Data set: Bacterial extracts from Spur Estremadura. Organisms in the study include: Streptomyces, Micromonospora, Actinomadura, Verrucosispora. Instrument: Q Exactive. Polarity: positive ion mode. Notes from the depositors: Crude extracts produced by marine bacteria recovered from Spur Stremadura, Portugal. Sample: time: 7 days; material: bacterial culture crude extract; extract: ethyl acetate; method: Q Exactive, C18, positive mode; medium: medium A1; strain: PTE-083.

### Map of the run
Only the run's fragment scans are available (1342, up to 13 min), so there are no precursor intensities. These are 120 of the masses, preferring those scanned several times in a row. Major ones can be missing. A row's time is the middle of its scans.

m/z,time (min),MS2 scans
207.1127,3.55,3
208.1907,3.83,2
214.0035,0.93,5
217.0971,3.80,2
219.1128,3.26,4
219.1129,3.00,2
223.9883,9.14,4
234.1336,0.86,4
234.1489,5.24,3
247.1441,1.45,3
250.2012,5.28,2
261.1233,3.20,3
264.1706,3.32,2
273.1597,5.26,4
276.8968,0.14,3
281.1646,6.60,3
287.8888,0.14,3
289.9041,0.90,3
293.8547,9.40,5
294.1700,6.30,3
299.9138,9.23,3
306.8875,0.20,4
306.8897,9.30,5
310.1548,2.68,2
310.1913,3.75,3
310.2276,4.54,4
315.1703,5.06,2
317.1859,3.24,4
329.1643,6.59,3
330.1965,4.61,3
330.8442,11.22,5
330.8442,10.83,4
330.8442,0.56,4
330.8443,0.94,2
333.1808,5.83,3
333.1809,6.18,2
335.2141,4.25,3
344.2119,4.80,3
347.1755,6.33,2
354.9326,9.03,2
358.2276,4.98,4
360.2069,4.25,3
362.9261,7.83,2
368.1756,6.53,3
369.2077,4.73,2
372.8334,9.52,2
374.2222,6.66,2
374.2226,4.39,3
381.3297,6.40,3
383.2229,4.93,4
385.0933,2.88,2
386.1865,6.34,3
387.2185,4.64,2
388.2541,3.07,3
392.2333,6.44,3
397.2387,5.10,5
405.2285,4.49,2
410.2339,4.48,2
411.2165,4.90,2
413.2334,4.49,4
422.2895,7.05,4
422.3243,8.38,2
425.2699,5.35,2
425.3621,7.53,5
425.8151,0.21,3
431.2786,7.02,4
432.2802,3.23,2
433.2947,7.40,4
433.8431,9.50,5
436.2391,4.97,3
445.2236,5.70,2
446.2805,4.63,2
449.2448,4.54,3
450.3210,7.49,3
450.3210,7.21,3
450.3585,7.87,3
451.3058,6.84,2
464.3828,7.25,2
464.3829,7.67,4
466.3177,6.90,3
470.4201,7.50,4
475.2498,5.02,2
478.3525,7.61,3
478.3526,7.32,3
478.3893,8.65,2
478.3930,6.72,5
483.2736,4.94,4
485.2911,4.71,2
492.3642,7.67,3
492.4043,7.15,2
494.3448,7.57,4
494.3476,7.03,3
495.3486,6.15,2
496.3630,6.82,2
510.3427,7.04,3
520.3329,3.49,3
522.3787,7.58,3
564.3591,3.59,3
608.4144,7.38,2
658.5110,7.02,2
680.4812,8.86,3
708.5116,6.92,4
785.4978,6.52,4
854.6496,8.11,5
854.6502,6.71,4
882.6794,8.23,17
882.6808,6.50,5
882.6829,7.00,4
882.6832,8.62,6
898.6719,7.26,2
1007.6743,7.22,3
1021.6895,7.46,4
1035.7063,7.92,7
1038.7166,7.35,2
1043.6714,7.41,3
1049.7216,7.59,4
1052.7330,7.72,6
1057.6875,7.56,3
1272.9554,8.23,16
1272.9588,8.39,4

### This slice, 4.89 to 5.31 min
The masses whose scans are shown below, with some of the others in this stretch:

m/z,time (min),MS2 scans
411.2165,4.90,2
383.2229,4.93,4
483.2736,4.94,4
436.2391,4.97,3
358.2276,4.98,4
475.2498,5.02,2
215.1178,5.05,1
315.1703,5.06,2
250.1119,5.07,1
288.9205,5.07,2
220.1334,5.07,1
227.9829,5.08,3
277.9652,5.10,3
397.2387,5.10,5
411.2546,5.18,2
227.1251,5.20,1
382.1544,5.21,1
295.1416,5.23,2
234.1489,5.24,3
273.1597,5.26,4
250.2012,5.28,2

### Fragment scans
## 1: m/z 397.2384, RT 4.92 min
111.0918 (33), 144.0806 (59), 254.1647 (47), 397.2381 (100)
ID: [M]+ of C26H29N4, probably Cc1c(C)[n+](CCc2c[nH]c3ccccc23)c(C)n1CCc1c[nH]c2ccccc12. Likely class: Indoles and derivatives.
Structure candidates for C26H29N4 [M]+, most likely first: Cc1c(C)[n+](CCc2c[nH]c3ccccc23)c(C)n1CCc1c[nH]c2ccccc12 0.77; not listed 0.23
Annotated peaks: m/z 111.0918 C6H11N2+; m/z 144.0806 C10H10N+; m/z 254.1647 C16H20N3+; m/z 397.2381 C26H29N4+ (precursor)

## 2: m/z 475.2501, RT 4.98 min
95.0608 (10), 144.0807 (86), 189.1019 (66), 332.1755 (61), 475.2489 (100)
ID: Low-mass fragments fit 144.0807 C10H10N+, 95.0608 C5H7N2+. Formula candidates: C31H31N4O+, score 0.08.

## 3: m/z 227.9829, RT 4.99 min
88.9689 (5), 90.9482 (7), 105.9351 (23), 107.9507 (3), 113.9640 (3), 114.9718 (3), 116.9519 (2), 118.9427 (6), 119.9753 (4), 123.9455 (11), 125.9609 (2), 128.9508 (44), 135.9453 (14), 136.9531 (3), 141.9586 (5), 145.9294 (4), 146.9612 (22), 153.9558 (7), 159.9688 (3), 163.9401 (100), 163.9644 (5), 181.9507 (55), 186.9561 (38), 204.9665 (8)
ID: Likely inorganic or metal-containing ion.

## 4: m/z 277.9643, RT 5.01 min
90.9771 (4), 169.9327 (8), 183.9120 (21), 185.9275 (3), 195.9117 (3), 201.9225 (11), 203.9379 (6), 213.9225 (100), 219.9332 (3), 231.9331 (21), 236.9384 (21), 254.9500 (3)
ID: Likely inorganic or metal-containing ion.

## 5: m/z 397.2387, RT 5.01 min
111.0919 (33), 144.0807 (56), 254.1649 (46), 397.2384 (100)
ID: [M]+ of C26H29N4, probably Cc1c(C)[n+](CCc2c[nH]c3ccccc23)c(C)n1CCc1c[nH]c2ccccc12.
Structure candidates for C26H29N4 [M]+, most likely first: Cc1c(C)[n+](CCc2c[nH]c3ccccc23)c(C)n1CCc1c[nH]c2ccccc12 0.77; not listed 0.23
Annotated peaks: m/z 111.0919 C6H11N2+; m/z 144.0807 C10H10N+; m/z 254.1649 C16H20N3+; m/z 397.2384 C26H29N4+ (precursor)

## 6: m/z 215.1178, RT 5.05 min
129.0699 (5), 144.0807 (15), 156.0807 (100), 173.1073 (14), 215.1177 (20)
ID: Likely formula C13H14N2O ([M+H]+, ion C13H15N2O+).
Annotated peaks: m/z 129.0699 C10H9+ (loss of C3H6N2O); m/z 144.0807 C10H10N+ (loss of C3H5NO); m/z 156.0807 C11H10N+ (loss of C2H5NO); m/z 173.1073 C11H13N2+ (loss of C2H2O); m/z 215.1177 C13H15N2O+ (precursor)

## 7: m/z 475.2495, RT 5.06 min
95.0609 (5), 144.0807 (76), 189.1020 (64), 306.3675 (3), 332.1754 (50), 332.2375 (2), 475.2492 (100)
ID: Low-mass fragments fit 144.0807 C10H10N+, 95.0609 C5H7N2+. Formula candidates: C31H31N4O+, score 0.25.

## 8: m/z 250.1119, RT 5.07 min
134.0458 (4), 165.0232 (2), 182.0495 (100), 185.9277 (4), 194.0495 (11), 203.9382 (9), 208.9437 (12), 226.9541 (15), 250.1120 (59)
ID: [M+H]+ of C11H15N5S; best candidate, uncertain: N-(3-methylbut-2-enyl)-2-methylsulfanyl-7H-purin-6-amine, CSc1nc(NCC=C(C)C)c2[nH]cnc2n1.
Structure candidates for C11H15N5S [M+H]+, most likely first: N-(3-methylbut-2-enyl)-2-methylsulfanyl-7H-purin-6-amine, CSc1nc(NCC=C(C)C)c2[nH]cnc2n1 0.58; not listed 0.42
Annotated peaks: m/z 182.0495 C6H8N5S+ (loss of C5H8); m/z 194.0495 C7H8N5S+ (loss of C4H8); m/z 250.1120 C11H16N5S+ (precursor)

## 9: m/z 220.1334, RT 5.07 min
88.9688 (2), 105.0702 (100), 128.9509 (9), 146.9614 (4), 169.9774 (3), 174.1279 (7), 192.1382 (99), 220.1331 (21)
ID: Likely formula C13H17NO2 ([M+H]+, ion C13H18NO2+).
Annotated peaks: m/z 105.0702 C8H9+; m/z 174.1279 C12H16N+ (loss of CH2O2); m/z 192.1382 C12H18NO+ (loss of CO); m/z 220.1331 C13H18NO2+ (precursor)

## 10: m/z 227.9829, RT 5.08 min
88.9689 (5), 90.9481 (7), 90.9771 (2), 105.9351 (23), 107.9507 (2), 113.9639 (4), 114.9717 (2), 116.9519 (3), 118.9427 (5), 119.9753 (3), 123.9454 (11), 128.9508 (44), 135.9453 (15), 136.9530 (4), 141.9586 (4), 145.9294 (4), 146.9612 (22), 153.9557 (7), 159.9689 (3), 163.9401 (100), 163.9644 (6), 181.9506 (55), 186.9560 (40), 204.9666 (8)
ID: Likely inorganic or metal-containing ion.

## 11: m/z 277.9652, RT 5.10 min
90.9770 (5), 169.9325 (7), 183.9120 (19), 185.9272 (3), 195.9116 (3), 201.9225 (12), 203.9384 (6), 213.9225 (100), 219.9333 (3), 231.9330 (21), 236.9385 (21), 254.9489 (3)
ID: Likely inorganic or metal-containing ion.

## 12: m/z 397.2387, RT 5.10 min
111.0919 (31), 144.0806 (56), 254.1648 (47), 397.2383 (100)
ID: [M]+ of C26H29N4, probably Cc1c(C)[n+](CCc2c[nH]c3ccccc23)c(C)n1CCc1c[nH]c2ccccc12.
Structure candidates for C26H29N4 [M]+, most likely first: Cc1c(C)[n+](CCc2c[nH]c3ccccc23)c(C)n1CCc1c[nH]c2ccccc12 0.77; not listed 0.23
Annotated peaks: m/z 111.0919 C6H11N2+; m/z 144.0806 C10H10N+; m/z 254.1648 C16H20N3+; m/z 397.2383 C26H29N4+ (precursor)

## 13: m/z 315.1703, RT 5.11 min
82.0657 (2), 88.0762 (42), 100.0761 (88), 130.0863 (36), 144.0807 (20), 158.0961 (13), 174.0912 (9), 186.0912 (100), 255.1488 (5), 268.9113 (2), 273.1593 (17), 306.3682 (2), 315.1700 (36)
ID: The ion is C18H23N2O3+.
Annotated peaks: m/z 88.0762 C4H10NO+; m/z 100.0761 C5H10NO+; m/z 130.0863 C6H12NO2+; m/z 144.0807 C10H10N+; m/z 158.0961 C11H12N+; m/z 174.0912 C11H12NO+; m/z 186.0912 C12H12NO+; m/z 255.1488 C16H19N2O+ (loss of C2H4O2); m/z 273.1593 C16H21N2O2+ (loss of C2H2O); m/z 315.1700 C18H23N2O3+ (precursor)

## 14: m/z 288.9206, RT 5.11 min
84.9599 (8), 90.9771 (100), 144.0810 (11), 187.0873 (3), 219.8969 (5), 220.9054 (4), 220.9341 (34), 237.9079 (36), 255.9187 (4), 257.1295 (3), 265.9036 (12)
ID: Likely inorganic or metal-containing ion.

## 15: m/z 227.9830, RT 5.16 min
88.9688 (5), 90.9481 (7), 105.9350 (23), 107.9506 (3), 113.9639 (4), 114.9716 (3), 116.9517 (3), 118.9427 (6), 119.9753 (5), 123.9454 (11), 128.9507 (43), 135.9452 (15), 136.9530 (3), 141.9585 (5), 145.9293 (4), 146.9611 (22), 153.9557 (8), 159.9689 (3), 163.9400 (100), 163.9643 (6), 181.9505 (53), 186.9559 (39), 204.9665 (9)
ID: Likely inorganic or metal-containing ion.

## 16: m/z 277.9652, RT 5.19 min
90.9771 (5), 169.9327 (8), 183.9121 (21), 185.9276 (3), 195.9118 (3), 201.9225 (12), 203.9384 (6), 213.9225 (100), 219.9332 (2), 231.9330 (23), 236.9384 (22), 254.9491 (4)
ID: Likely inorganic or metal-containing ion.

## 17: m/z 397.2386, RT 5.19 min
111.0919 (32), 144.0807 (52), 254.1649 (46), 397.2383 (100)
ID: [M]+ of C26H29N4, probably Cc1c(C)[n+](CCc2c[nH]c3ccccc23)c(C)n1CCc1c[nH]c2ccccc12. Likely class: Indoles and derivatives.
Structure candidates for C26H29N4 [M]+, most likely first: Cc1c(C)[n+](CCc2c[nH]c3ccccc23)c(C)n1CCc1c[nH]c2ccccc12 0.77; not listed 0.23
Annotated peaks: m/z 111.0919 C6H11N2+; m/z 144.0807 C10H10N+; m/z 254.1649 C16H20N3+; m/z 397.2383 C26H29N4+ (precursor)

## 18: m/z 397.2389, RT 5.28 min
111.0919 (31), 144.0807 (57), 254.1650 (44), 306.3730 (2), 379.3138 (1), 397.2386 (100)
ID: [M]+ of C26H29N4, probably Cc1c(C)[n+](CCc2c[nH]c3ccccc23)c(C)n1CCc1c[nH]c2ccccc12. Likely class: Indoles and derivatives.
Structure candidates for C26H29N4 [M]+, most likely first: Cc1c(C)[n+](CCc2c[nH]c3ccccc23)c(C)n1CCc1c[nH]c2ccccc12 0.77; not listed 0.23
Annotated peaks: m/z 111.0919 C6H11N2+; m/z 144.0807 C10H10N+; m/z 254.1650 C16H20N3+; m/z 397.2386 C26H29N4+ (precursor)

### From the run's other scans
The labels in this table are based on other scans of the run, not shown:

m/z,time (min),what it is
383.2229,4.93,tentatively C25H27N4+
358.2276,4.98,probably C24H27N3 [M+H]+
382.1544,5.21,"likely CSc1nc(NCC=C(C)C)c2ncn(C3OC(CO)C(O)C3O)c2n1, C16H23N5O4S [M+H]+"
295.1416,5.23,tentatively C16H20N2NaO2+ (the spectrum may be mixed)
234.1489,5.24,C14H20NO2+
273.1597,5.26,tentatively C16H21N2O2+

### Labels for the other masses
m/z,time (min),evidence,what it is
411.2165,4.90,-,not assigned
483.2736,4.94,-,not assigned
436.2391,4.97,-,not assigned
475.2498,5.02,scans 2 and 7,not assigned
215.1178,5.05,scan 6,probably C13H14N2O [M+H]+
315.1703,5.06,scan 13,C18H23N2O3+
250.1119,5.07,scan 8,"tentatively N-(3-methylbut-2-enyl)-2-methylsulfanyl-7H-purin-6-amine, C11H15N5S [M+H]+"
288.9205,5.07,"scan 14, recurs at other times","probably an inorganic or metal-containing ion (perhaps background, or a peak's tail)"
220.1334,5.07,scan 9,probably C13H17NO2 [M+H]+
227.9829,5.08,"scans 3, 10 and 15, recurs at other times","probably an inorganic or metal-containing ion (perhaps background, or a peak's tail)"
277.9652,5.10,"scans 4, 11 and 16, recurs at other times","probably an inorganic or metal-containing ion (perhaps background, or a peak's tail)"
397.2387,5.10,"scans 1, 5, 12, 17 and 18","likely Cc1c(C)[n+](CCc2c[nH]c3ccccc23)c(C)n1CCc1c[nH]c2ccccc12, C26H29N4 [M]+"
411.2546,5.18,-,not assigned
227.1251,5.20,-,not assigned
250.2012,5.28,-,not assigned